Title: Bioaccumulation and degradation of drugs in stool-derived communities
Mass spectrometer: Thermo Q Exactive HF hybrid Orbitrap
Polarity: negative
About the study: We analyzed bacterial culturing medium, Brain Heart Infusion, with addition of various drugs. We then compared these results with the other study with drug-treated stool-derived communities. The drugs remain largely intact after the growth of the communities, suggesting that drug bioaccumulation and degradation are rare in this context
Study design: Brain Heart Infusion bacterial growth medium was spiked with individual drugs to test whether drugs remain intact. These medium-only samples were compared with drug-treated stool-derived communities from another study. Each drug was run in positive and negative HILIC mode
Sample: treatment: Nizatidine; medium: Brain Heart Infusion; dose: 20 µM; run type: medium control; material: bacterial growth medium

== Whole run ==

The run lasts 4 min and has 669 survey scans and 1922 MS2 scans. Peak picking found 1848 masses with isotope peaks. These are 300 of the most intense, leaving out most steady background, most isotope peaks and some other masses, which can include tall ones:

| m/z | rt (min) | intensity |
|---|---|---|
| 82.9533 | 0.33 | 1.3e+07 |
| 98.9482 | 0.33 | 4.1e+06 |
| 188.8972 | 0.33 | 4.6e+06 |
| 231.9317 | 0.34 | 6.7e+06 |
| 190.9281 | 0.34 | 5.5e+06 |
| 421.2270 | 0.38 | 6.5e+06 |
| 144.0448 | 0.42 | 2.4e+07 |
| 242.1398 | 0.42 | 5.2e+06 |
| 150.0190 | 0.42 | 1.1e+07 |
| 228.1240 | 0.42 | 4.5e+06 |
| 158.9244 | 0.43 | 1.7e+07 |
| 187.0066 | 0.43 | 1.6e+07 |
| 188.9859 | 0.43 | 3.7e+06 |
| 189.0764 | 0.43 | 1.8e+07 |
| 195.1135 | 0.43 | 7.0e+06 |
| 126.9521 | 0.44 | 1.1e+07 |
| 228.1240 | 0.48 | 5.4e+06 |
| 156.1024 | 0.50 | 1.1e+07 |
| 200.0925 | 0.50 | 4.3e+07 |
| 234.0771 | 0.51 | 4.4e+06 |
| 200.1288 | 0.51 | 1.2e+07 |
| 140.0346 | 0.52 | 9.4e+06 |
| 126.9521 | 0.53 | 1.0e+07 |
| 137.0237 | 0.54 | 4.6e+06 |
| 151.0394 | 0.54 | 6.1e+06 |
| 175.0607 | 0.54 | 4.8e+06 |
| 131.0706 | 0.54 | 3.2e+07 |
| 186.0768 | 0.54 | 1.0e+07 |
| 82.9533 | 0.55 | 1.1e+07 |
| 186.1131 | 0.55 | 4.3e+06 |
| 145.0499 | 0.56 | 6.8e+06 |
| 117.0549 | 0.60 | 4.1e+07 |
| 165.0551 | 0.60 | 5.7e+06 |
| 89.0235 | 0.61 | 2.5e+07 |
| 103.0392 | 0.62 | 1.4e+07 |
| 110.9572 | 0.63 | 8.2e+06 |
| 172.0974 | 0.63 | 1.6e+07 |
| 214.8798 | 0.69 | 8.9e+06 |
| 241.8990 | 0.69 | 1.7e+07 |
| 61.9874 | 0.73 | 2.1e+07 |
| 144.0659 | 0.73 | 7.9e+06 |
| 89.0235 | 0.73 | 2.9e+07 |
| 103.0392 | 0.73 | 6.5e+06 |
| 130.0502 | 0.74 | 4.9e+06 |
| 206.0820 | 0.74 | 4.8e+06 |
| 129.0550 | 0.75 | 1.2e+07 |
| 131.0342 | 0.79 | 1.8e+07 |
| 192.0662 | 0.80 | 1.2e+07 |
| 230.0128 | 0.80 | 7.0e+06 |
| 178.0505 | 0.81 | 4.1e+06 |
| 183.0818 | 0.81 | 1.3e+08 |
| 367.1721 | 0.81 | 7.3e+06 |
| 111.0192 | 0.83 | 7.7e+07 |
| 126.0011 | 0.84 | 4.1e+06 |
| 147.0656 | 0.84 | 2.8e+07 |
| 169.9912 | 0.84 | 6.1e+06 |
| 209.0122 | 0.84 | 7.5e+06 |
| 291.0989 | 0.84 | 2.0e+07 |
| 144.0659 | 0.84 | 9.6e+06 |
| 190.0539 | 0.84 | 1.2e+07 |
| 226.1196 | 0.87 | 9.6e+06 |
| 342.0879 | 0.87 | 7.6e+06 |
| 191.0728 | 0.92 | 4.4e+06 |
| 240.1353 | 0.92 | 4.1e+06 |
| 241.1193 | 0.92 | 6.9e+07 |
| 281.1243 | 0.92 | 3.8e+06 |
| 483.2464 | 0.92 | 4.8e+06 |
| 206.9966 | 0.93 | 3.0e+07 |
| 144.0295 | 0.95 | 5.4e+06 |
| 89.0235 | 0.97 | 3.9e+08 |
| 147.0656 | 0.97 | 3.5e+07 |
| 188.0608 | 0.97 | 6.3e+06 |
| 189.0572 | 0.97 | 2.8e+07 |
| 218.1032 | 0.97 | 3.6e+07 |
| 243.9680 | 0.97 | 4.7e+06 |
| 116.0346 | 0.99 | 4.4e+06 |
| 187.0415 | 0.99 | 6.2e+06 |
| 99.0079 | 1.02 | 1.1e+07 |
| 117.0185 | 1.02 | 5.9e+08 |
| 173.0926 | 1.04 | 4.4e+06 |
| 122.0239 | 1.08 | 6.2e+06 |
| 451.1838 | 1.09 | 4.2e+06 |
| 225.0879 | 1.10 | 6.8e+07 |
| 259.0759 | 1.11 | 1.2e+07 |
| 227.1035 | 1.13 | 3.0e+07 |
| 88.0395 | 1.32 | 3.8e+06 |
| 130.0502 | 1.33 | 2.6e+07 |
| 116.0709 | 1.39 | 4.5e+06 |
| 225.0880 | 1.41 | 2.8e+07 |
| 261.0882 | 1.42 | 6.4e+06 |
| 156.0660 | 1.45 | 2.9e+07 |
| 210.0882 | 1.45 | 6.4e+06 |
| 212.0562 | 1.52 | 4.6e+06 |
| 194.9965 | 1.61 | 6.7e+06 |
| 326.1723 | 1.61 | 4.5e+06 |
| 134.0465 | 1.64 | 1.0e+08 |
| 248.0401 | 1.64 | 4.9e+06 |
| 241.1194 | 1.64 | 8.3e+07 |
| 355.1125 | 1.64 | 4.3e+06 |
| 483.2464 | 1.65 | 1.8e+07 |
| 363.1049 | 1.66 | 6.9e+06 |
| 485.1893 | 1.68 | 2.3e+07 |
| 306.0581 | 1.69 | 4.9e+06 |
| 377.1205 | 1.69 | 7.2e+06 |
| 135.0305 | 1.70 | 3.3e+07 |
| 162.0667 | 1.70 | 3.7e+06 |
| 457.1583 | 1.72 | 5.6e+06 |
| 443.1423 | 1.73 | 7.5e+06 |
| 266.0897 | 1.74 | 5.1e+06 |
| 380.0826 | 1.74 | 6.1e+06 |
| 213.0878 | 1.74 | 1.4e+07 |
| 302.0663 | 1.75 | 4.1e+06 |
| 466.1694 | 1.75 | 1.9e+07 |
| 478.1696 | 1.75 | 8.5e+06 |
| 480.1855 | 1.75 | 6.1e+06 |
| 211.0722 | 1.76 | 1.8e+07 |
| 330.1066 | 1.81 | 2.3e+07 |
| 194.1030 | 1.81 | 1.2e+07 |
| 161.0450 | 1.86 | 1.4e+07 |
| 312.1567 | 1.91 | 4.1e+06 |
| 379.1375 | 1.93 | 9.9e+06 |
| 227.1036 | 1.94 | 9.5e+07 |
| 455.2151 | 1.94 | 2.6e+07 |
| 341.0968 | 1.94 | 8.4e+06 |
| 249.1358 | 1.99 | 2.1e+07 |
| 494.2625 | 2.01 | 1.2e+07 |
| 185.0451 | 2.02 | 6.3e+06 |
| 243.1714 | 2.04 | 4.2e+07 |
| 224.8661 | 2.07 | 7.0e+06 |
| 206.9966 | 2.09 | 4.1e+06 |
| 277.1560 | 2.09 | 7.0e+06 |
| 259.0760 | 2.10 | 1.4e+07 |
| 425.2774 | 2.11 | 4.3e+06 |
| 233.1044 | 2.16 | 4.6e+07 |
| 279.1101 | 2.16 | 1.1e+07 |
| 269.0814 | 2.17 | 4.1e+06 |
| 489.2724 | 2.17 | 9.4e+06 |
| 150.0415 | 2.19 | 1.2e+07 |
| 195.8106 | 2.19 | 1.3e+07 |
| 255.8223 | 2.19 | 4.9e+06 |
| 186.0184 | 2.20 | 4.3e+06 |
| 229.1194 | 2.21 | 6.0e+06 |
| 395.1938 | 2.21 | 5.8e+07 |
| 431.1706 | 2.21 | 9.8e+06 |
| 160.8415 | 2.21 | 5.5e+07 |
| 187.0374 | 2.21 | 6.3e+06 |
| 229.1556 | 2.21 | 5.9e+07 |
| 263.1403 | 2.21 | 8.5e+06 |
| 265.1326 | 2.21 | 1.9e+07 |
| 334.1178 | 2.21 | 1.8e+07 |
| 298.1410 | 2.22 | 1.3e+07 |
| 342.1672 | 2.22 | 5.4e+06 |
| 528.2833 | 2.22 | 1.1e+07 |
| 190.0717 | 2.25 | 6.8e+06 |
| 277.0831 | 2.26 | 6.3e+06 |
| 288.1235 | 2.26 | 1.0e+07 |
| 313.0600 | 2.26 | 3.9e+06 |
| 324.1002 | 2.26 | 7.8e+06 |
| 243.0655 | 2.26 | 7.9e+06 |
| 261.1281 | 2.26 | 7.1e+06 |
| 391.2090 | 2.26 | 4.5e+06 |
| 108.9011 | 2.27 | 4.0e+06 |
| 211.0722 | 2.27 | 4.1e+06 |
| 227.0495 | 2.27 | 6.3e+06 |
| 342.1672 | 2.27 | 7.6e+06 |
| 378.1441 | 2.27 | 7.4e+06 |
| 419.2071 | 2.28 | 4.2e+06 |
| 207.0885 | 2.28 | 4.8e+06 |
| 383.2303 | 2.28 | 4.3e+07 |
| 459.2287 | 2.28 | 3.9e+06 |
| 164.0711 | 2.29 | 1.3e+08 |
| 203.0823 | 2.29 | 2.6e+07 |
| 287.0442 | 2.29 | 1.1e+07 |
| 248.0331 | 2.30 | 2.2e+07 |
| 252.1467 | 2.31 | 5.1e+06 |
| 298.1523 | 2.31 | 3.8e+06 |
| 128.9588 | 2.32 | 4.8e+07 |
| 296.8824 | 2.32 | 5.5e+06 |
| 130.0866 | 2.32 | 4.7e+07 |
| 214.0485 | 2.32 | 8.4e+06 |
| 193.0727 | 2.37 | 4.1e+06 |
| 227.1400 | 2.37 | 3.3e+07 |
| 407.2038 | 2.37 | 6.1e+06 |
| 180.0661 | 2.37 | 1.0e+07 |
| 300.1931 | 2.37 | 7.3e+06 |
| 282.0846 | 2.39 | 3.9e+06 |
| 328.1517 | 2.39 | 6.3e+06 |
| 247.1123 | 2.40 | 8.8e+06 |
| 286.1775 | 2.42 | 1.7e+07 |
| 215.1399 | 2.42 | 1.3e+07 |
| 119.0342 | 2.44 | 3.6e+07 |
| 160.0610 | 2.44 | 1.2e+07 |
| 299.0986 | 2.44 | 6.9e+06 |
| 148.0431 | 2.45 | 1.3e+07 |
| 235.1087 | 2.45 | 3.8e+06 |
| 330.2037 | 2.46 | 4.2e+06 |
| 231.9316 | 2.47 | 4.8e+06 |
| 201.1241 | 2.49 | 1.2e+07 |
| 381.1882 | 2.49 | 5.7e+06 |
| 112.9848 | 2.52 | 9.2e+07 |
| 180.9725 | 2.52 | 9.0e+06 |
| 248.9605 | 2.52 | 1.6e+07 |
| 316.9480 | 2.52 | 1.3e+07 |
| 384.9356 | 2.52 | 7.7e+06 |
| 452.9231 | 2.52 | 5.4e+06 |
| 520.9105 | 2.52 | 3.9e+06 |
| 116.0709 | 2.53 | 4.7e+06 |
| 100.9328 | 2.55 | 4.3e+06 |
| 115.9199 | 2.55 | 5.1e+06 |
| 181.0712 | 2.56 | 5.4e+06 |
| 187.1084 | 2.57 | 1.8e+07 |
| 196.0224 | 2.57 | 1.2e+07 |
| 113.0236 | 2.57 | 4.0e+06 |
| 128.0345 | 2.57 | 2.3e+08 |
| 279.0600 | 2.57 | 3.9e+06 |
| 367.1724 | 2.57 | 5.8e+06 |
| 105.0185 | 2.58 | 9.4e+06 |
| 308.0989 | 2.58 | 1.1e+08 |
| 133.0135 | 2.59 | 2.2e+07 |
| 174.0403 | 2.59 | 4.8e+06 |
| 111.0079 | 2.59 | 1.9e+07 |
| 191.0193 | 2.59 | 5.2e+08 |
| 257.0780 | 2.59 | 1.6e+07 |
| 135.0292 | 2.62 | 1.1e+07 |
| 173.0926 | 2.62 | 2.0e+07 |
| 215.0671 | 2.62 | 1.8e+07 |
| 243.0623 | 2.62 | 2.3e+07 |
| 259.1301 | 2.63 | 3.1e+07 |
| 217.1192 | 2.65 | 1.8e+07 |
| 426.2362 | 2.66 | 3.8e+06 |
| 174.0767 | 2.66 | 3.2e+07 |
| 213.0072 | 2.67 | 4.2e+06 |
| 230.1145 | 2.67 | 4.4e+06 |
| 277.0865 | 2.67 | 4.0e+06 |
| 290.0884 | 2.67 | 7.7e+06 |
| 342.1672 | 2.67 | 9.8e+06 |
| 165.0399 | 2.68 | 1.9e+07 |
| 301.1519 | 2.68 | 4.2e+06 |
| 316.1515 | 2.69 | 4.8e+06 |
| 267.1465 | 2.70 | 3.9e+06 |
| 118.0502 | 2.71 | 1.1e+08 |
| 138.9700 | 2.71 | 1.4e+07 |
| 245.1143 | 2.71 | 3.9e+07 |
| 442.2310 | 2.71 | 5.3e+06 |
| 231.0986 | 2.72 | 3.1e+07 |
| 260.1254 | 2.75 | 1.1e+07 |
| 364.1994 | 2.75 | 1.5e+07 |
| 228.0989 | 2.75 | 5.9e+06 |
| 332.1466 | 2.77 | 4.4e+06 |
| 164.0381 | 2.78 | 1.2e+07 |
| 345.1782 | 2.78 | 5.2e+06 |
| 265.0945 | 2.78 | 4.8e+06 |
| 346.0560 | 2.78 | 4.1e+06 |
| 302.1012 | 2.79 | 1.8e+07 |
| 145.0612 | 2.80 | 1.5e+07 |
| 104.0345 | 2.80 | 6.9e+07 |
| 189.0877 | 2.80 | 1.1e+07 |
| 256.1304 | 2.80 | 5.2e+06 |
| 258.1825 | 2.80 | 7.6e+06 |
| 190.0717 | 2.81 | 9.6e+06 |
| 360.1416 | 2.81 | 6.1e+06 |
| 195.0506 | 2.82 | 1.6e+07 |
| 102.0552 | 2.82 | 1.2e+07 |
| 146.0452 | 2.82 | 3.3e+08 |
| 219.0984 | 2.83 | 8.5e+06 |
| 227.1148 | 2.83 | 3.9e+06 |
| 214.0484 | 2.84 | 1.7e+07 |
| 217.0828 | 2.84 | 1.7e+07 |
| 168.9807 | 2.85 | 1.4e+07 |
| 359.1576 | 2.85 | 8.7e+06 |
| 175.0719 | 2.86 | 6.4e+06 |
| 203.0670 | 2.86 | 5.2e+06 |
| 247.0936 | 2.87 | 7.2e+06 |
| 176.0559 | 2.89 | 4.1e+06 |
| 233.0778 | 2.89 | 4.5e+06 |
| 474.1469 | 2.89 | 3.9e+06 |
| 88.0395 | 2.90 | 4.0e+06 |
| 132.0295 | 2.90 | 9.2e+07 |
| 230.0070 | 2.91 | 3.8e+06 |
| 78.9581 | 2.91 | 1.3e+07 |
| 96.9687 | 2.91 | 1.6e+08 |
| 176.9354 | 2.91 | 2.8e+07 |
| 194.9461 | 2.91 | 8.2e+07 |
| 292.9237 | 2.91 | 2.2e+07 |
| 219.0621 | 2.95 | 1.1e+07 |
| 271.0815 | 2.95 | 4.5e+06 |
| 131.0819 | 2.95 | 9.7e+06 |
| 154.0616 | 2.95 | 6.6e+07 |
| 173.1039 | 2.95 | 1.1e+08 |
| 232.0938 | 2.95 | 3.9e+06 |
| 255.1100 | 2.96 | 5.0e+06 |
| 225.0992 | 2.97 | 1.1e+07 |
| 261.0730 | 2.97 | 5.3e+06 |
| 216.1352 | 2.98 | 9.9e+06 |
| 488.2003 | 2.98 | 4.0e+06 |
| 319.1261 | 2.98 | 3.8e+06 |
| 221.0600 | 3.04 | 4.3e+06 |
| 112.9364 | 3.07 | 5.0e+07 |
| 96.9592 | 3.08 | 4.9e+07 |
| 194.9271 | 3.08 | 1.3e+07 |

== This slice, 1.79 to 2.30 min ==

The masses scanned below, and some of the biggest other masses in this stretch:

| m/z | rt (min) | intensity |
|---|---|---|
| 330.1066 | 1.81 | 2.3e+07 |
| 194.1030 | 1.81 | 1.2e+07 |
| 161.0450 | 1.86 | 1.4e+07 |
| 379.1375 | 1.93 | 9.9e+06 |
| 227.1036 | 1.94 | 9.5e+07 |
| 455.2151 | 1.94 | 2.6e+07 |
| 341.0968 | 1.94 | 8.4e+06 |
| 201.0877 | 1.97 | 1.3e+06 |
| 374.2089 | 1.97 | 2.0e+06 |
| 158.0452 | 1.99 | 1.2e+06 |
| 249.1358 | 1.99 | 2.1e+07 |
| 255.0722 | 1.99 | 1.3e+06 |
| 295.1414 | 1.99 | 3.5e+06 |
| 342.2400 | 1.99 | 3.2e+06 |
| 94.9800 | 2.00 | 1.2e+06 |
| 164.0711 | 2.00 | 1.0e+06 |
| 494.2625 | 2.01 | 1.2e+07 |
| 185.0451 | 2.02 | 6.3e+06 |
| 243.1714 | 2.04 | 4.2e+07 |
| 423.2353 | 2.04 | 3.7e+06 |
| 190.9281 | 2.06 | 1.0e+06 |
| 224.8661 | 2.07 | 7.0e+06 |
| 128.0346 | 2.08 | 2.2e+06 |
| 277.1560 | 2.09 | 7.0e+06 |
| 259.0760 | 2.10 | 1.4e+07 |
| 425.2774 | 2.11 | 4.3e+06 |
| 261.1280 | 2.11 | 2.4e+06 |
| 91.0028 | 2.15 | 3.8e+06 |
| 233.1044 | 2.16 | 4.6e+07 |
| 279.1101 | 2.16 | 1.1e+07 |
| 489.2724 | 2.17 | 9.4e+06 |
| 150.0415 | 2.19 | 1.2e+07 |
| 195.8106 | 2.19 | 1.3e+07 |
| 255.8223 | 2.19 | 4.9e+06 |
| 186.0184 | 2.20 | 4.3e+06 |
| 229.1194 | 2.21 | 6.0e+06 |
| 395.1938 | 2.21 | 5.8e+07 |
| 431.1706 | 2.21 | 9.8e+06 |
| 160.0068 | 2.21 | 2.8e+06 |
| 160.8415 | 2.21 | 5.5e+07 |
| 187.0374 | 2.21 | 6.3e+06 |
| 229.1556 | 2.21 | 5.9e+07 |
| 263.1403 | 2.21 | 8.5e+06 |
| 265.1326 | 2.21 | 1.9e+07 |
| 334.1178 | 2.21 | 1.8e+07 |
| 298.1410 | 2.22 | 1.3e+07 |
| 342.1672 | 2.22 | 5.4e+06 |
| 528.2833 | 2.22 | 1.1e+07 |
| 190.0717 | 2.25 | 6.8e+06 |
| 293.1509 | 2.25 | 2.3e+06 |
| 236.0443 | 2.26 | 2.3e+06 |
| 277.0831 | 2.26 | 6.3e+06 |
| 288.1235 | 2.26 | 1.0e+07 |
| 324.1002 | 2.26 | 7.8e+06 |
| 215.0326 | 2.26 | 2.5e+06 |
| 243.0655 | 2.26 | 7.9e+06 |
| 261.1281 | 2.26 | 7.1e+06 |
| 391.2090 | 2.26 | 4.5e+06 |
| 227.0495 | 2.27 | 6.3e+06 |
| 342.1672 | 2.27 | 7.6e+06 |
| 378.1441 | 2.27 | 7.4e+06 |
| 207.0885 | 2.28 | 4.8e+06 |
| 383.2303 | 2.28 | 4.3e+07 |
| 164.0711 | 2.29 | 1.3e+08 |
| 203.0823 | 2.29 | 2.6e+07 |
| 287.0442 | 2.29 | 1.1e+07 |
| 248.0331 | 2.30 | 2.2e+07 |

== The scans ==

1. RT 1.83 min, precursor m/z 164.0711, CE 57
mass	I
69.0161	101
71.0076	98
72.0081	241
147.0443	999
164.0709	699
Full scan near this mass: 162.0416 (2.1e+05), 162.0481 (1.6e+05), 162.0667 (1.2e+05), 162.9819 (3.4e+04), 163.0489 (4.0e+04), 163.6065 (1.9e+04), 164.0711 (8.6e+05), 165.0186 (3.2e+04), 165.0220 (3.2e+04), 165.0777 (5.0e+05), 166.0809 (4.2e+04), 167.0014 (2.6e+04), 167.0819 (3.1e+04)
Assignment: Likely formula C9H11NO2 ([M-H]-, ion C9H10NO2-).
Ranked candidates for C9H11NO2 [M-H]-: Phenylalanine, NC(Cc1ccccc1)C(=O)O (0.41); something else (0.59)
Peak assignments: 72.0081: C2H2NO2- (loss of C7H8); 147.0443: C9H7O2- (loss of NH3); 164.0709: precursor

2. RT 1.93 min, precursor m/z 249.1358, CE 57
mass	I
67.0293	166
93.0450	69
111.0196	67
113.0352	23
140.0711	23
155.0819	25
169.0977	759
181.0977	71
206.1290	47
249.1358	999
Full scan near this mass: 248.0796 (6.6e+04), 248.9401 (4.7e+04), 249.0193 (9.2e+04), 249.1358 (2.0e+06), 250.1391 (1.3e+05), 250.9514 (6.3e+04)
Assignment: The ion is C12H17N4O2-. Likely class: Carboxylic acids and derivatives.
Peak assignments: 67.0293: C3H3N2- (loss of C9H14N2O2); 93.0450: C5H5N2- (loss of C7H12N2O2); 111.0196: C4H3N2O2- (loss of C8H14N2); 169.0977: C8H13N2O2- (loss of C4H4N2); 181.0977: C9H13N2O2- (loss of C3H4N2); 206.1290: C11H16N3O- (loss of HNCO); 249.1358: precursor

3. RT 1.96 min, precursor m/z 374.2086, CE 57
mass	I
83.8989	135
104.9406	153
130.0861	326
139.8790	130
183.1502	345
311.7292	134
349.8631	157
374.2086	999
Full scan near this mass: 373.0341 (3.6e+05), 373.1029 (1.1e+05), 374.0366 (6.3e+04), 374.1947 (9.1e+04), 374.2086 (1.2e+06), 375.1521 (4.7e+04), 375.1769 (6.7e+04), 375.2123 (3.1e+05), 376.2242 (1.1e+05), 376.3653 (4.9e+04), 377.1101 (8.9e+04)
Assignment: [M-H]- of C20H29N3O4; a weak lead is Phe-Pro-Ile, CCC(C)C(NC(=O)C1CCCN1C(=O)C(N)Cc1ccccc1)C(=O)O or something close to it.

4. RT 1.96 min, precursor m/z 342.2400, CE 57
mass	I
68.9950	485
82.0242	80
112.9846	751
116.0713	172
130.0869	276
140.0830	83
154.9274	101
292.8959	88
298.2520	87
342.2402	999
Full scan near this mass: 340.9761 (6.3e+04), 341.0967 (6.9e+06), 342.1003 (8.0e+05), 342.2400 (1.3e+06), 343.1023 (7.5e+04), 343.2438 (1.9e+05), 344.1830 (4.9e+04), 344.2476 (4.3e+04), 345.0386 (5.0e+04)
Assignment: Likely formula C17H33N3O4 ([M-H]-, ion C17H32N3O4-).

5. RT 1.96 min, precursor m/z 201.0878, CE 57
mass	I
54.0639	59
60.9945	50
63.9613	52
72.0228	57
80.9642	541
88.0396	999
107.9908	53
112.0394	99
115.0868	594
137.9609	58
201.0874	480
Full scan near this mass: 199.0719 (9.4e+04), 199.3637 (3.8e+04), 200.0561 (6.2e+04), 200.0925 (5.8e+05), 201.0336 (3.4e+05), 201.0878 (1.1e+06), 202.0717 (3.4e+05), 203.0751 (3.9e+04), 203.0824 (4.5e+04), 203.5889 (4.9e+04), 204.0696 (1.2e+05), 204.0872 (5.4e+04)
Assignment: Likely 2-[[(2S)-2-acetamidopropanoyl]amino]propanoic acid, CC(=O)NC(C)C(=O)NC(C)C(=O)O or a close isomer (C8H14N2O4, [M-H]-).
Peak assignments: 88.0396: C3H6NO2- (loss of C5H7NO2); 112.0394: C5H6NO2- (loss of C3H7NO2); 115.0868: C5H11N2O- (loss of C3H2O3); 201.0874: precursor

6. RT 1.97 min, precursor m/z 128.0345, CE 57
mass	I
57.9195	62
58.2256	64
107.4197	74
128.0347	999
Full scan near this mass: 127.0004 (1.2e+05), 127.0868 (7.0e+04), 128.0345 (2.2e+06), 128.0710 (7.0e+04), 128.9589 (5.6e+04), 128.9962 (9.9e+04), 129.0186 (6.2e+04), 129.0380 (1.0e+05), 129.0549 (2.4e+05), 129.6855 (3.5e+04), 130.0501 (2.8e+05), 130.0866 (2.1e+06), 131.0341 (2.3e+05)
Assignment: Tentative composition C5H6NO3-. A better scan would help confirm this.

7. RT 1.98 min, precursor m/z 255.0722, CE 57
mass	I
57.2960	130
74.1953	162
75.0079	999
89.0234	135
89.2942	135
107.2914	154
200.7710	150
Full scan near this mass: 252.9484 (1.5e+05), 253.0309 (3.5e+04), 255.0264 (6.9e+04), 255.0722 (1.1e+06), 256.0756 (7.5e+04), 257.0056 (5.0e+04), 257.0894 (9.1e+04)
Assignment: Tentative composition C8H15O9-.
Peak assignments: 75.0079: C2H3O3- (loss of C6H12O6); 89.0234: C3H5O3- (loss of C5H10O6)

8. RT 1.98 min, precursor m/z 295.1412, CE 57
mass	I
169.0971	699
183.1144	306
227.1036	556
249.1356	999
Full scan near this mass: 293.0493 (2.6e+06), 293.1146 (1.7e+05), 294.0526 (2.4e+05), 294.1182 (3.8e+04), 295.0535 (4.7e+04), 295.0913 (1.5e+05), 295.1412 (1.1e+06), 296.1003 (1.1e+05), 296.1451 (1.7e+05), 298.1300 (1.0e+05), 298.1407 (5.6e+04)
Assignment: Tentative composition C13H19N4O4-.
Peak assignments: 169.0971: C8H13N2O2- (loss of C5H6N2O2); 183.1144: C9H15N2O2- (loss of C4H4N2O2); 227.1036: C10H15N2O4- (loss of C3H4N2); 249.1356: C12H17N4O2- (loss of CH2O2)

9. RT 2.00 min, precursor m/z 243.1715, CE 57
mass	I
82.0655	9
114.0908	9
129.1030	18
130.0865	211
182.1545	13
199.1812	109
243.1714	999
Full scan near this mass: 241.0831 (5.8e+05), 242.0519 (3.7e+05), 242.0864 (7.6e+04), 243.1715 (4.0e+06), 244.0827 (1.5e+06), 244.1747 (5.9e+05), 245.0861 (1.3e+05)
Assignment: Likely formula C12H24N2O3 ([M-H]-, ion C12H23N2O3-). Likely class: Carboxylic acids and derivatives.
Peak assignments: 82.0655: C5H8N- (loss of C7H15NO3); 114.0908: C6H12NO- (loss of C6H11NO2); 129.1030: C6H13N2O- (loss of C6H10O2); 130.0865: C6H12NO2- (loss of C6H11NO); 182.1545: C11H20NO- (loss of CH3NO2); 199.1812: C11H23N2O- (loss of CO2); 243.1714: precursor

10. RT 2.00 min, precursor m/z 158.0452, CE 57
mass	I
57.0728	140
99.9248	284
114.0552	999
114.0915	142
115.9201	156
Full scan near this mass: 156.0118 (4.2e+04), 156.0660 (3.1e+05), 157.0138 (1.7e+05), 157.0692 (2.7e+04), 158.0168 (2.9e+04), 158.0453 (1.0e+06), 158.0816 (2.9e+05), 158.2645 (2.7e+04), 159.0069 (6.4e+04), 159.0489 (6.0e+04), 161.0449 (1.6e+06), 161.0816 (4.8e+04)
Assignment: Likely formula C6H9NO4 ([M-H]-, ion C6H8NO4-).
Peak assignments: 114.0552: C5H8NO2- (loss of CO2)

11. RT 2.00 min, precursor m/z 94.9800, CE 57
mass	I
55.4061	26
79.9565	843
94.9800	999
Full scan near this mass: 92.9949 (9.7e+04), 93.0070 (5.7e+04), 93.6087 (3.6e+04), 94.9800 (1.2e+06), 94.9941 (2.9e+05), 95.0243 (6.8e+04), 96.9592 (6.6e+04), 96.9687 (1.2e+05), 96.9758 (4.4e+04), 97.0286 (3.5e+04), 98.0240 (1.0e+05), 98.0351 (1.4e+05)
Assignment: Likely formula CH4O3S ([M-H]-, ion CH3O3S-). A better scan would help confirm this.
Ranked candidates for CH4O3S [M-H]-: Methanesulfonic acid, CS(=O)(=O)O (0.19); methanesulfinoperoxoic acid, CS(=O)OO (0.05); something else (0.76)

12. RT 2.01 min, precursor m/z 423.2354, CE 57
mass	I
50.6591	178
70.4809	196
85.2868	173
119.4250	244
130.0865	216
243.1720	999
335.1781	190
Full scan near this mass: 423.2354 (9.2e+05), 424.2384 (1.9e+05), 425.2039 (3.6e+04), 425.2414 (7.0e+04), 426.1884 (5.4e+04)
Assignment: Tentative composition C18H35N2O9-. Another ion of the same compound would help confirm this.
Peak assignments: 130.0865: C6H12NO2-; 335.1781: C14H27N2O7- (loss of C4H8O2)

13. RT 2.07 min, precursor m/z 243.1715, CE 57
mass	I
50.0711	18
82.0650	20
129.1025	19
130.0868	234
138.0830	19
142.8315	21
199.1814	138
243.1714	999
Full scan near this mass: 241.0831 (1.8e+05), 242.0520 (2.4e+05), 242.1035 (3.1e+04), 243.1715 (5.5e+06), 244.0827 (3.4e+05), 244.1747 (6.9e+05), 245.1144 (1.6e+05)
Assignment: Likely formula C12H24N2O3 ([M-H]-, ion C12H23N2O3-). Likely class: Carboxylic acids and derivatives.
Peak assignments: 82.0650: C5H8N- (loss of C7H15NO3); 129.1025: C6H13N2O- (loss of C6H10O2); 130.0868: C6H12NO2- (loss of C6H11NO); 199.1814: C11H23N2O- (loss of CO2); 243.1714: precursor

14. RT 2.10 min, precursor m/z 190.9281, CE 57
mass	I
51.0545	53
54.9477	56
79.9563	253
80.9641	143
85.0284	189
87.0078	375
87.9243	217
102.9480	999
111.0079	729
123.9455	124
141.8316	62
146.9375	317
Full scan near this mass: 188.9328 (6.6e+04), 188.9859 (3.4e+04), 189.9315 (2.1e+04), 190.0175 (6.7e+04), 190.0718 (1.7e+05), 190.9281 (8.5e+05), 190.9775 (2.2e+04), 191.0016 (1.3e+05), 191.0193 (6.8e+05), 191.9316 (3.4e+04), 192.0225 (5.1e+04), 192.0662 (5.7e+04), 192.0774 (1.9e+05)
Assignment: Likely inorganic or metal-containing ion. The spectrum may be mixed.

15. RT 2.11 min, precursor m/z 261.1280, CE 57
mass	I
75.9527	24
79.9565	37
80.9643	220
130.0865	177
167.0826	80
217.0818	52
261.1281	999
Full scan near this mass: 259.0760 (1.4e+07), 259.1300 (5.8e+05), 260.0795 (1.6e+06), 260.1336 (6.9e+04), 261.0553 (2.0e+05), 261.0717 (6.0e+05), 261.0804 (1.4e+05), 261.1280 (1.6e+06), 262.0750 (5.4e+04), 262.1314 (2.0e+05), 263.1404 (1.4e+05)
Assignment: Tentative composition C11H21N2O3S-.
Ranked candidates for C11H22N2O3S [M-H]-: methionylisoleucine, CCC(C)C(NC(=O)C(N)CCSC)C(=O)O (0.15); Met-Leu, CSCCC(N)C(=O)NC(CC(C)C)C(=O)O (0.07); something else (0.78)
Peak assignments: 80.9643: HO3S- (loss of C11H20N2); 130.0865: C6H12NO2- (loss of C5H9NOS); 167.0826: C8H11N2O2-; 261.1281: precursor

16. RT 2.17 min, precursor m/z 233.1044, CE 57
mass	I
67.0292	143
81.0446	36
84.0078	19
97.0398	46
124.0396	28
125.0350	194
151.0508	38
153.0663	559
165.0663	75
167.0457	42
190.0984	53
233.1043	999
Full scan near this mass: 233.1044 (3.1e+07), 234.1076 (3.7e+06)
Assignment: Level 2: Cyclo(his-pro) | C11H14N4O2 | [M-H]- | O=C1NC(Cc2cnc[nH]2)C(=O)N2CCCC12 Isomers are not excluded. Class: Organic acids and derivatives > Carboxylic acids and derivatives.
Peak assignments: 67.0292: C3H3N2- (loss of C8H10N2O2); 81.0446: C4H5N2- (loss of C7H8N2O2); 84.0078: C3H2NO2- (loss of C8H11N3); 97.0398: C4H5N2O- (loss of C7H8N2O); 124.0396: C6H6NO2- (loss of C5H7N3); 125.0350: C5H5N2O2- (loss of C6H8N2); 151.0508: C7H7N2O2- (loss of C4H6N2); 153.0663: C7H9N2O2- (loss of C4H4N2); 165.0663: C8H9N2O2- (loss of C3H4N2); 190.0984: C10H12N3O- (loss of HNCO); 233.1043: precursor

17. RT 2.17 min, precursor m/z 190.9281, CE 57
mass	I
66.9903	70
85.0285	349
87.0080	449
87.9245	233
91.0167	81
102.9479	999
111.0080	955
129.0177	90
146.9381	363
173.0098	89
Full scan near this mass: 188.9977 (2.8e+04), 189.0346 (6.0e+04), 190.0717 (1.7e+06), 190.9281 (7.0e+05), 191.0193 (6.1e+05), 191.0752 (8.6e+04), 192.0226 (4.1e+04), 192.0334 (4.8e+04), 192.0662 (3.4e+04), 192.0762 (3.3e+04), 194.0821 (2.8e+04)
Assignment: Likely inorganic or metal-containing ion. The spectrum may be mixed.

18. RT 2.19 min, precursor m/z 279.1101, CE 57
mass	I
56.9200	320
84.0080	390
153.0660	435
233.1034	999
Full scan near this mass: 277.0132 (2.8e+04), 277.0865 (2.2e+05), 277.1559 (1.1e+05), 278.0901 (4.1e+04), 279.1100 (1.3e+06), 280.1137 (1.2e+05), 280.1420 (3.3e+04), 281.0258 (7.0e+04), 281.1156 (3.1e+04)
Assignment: Elutes with scan 16, and together they fit one molecule, C11H14N4O2, as [M-H]- there and [M+HCOO]- here. That would make the ion C12H15N4O4-.
Peak assignments: 84.0080: C3H2NO2- (loss of C9H13N3O2); 153.0660: C7H9N2O2- (loss of C5H6N2O2); 233.1034: C11H13N4O2- (loss of CH2O2)

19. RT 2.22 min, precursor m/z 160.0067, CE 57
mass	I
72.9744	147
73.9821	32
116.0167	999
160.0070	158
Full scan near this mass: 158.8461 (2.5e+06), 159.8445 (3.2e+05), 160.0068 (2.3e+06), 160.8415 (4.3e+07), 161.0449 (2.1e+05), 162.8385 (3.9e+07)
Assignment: The ion is C5H6NO3S-.
Peak assignments: 72.9744: C2HOS- (loss of C3H5NO2); 116.0167: C4H6NOS- (loss of CO2); 160.0070: precursor

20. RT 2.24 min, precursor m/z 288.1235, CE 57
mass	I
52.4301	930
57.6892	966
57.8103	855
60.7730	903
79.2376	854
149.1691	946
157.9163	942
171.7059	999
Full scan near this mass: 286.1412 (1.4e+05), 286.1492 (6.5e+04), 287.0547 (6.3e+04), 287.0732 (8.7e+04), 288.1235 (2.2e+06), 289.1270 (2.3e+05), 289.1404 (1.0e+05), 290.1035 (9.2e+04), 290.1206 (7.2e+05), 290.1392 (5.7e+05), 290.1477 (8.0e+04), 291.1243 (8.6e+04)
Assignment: The ion is C11H19ClN5O2-. Another ion of the same compound would help confirm this. Much of the strong signal is not assigned to this ion.

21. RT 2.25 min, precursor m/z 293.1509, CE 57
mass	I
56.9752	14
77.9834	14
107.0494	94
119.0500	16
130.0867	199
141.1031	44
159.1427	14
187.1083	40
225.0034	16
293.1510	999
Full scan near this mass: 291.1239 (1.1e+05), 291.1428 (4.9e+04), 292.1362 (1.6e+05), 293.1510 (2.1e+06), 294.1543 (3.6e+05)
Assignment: [M-H]- of C15H22N2O4; a weak lead is H-Tyr-Leu-OH, CC(C)CC(NC(=O)C(N)Cc1ccc(O)cc1)C(=O)O or something close to it.
Peak assignments: 107.0494: C7H7O- (loss of C8H14N2O3); 119.0500: C8H7O- (loss of C7H14N2O3); 130.0867: C6H12NO2- (loss of C9H9NO2); 141.1031: C7H13N2O- (loss of C8H8O3); 187.1083: C8H15N2O3- (loss of C7H6O); 293.1510: precursor

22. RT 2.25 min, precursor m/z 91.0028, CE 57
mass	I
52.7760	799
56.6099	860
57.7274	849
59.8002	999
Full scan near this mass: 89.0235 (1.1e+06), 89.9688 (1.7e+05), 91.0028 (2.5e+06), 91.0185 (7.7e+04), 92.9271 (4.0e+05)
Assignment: Likely inorganic or metal-containing ion. A better scan would help confirm this.

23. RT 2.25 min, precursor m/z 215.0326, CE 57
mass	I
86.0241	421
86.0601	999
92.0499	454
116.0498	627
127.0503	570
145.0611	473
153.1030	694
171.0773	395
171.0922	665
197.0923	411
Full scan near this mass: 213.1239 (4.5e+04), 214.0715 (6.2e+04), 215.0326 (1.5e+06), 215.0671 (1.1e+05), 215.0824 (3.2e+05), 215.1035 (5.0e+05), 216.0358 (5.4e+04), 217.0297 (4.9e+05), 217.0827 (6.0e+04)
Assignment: Tentative composition C10H8NaO4-. Another ion of the same compound would help confirm this. Much of the strong signal is not assigned to this ion.

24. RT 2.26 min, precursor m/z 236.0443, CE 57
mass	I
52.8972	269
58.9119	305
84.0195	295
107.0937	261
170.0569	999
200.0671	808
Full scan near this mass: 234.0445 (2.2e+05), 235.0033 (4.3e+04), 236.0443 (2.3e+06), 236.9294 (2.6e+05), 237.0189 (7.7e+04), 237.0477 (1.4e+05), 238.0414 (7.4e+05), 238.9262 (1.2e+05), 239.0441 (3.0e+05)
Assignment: Likely formula C7H11N3O4 ([M+Cl]-, ion C7H11ClN3O4-).
Peak assignments: 170.0569: C6H8N3O3- (loss of CH3ClO); 200.0671: C7H10N3O4- (loss of HCl)

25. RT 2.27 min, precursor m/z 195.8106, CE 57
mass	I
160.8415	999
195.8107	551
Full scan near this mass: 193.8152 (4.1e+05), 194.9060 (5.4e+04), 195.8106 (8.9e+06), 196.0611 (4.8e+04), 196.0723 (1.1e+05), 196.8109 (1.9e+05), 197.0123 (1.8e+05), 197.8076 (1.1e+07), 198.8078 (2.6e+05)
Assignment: Likely inorganic or metal-containing ion. A better scan would help confirm this.

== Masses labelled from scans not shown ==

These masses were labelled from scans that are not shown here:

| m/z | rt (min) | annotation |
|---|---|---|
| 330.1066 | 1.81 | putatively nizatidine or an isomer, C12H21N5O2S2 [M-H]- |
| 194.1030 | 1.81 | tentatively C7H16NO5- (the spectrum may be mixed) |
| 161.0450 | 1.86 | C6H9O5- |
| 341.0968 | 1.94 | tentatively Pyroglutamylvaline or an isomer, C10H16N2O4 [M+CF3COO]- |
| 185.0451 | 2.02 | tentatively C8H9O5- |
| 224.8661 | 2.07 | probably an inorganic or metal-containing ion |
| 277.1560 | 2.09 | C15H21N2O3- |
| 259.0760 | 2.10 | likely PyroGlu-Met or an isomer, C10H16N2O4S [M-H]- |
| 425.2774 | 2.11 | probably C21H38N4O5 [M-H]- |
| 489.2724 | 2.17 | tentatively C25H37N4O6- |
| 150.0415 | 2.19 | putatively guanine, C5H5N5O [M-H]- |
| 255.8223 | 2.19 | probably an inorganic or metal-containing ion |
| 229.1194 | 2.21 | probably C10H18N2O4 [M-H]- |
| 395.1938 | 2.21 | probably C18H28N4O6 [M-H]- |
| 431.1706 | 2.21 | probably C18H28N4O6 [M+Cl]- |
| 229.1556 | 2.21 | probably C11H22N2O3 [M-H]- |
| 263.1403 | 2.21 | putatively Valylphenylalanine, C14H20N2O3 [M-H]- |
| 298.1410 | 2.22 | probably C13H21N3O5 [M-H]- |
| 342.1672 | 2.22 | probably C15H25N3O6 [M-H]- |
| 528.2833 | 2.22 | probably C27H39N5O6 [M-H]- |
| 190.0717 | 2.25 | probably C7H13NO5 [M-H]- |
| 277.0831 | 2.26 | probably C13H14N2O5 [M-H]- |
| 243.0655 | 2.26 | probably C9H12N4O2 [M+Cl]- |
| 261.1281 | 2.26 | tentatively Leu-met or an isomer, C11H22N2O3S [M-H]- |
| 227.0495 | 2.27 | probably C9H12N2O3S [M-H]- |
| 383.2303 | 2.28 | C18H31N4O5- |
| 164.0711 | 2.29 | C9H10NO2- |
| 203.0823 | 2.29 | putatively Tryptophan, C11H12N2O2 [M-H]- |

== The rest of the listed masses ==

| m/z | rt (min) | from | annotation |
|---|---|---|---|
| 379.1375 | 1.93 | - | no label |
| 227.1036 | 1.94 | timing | probably [M-H]- of the molecule that gives 341.0968 (tentatively Pyroglutamylvaline or an isomer) |
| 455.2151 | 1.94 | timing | probably [2M-H]- of the molecule that gives 341.0968 (tentatively Pyroglutamylvaline or an isomer) |
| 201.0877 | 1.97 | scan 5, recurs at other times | likely 2-[[(2S)-2-acetamidopropanoyl]amino]propanoic acid or an isomer, C8H14N2O4 [M-H]- (perhaps background, or a peak's tail) |
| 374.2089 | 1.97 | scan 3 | tentatively Phe-Pro-Ile or an isomer, C20H29N3O4 [M-H]- |
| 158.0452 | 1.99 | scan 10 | probably C6H9NO4 [M-H]- |
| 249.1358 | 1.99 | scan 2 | C12H17N4O2- |
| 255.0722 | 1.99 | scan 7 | tentatively C8H15O9- |
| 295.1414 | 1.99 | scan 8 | tentatively C13H19N4O4- |
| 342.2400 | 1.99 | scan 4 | probably C17H33N3O4 [M-H]- |
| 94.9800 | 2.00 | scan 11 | probably CH4O3S [M-H]- |
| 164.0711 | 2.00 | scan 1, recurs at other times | probably C9H11NO2 [M-H]- (perhaps background, or a peak's tail) |
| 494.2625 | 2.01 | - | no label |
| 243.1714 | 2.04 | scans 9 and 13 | probably C12H24N2O3 [M-H]- |
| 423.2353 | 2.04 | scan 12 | tentatively C18H35N2O9- |
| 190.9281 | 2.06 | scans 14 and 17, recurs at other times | probably an inorganic or metal-containing ion (perhaps background, or a peak's tail) |
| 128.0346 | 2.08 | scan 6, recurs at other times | tentatively C5H6NO3- (perhaps background, or a peak's tail) |
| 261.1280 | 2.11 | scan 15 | tentatively C11H21N2O3S- |
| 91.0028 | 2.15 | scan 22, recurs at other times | probably an inorganic or metal-containing ion (perhaps background, or a peak's tail) |
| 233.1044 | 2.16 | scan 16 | putatively Cyclo(his-pro), C11H14N4O2 [M-H]- |
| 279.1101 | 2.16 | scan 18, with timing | probably [M+HCOO]- of the molecule that gives 233.1044 (putatively Cyclo(his-pro)) |
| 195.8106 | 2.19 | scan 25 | probably an inorganic or metal-containing ion |
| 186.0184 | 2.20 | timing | probably [M+Cl]- of the molecule that gives 150.0415 (putatively guanine) |
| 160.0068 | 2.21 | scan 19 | C5H6NO3S- |
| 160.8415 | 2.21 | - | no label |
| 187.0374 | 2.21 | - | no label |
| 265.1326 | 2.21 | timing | probably [M+Cl]- of the molecule that gives 229.1556 (C11H22N2O3) |
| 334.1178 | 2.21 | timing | probably [M+Cl]- of the molecule that gives 298.1410 (C13H21N3O5) |
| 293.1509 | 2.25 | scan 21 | tentatively H-Tyr-Leu-OH or an isomer, C15H22N2O4 [M-H]- |
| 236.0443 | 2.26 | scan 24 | probably C7H11N3O4 [M+Cl]- |
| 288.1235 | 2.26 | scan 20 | probably C11H19ClN5O2- (the spectrum may be mixed) |
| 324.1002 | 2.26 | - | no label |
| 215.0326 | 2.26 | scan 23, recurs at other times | tentatively C10H8NaO4- (the spectrum may be mixed) (perhaps background, or a peak's tail) |
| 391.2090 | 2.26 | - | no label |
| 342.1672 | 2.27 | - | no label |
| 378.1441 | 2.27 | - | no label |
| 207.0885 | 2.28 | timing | probably [M-H]- of the molecule that gives 243.0655 (C9H12N4O2) |
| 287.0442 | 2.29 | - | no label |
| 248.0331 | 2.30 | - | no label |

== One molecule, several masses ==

- At 1.94 min, 3 masses probably come from one molecule, tentatively Pyroglutamylvaline or an isomer (C10H16N2O4): 341.0968 [M+CF3COO]-, 227.1036 [M-H]- and 455.2151 [2M-H]-.
- At 2.16 min, 2 masses probably come from one molecule, putatively Cyclo(his-pro) (C11H14N4O2): 233.1044 [M-H]- and 279.1101 [M+HCOO]-.
- At 2.19 min, 2 masses probably come from one molecule, putatively guanine (C5H5N5O): 150.0415 [M-H]- and 186.0184 [M+Cl]-.
- At 2.21 min, 2 masses probably come from one molecule, C11H22N2O3: 229.1556 [M-H]- and 265.1326 [M+Cl]-.
- At 2.22 min, 2 masses probably come from one molecule, C13H21N3O5: 298.1410 [M-H]- and 334.1178 [M+Cl]-.
- At 2.26 min, 2 masses probably come from one molecule, C9H12N4O2: 243.0655 [M+Cl]- and 207.0885 [M-H]-.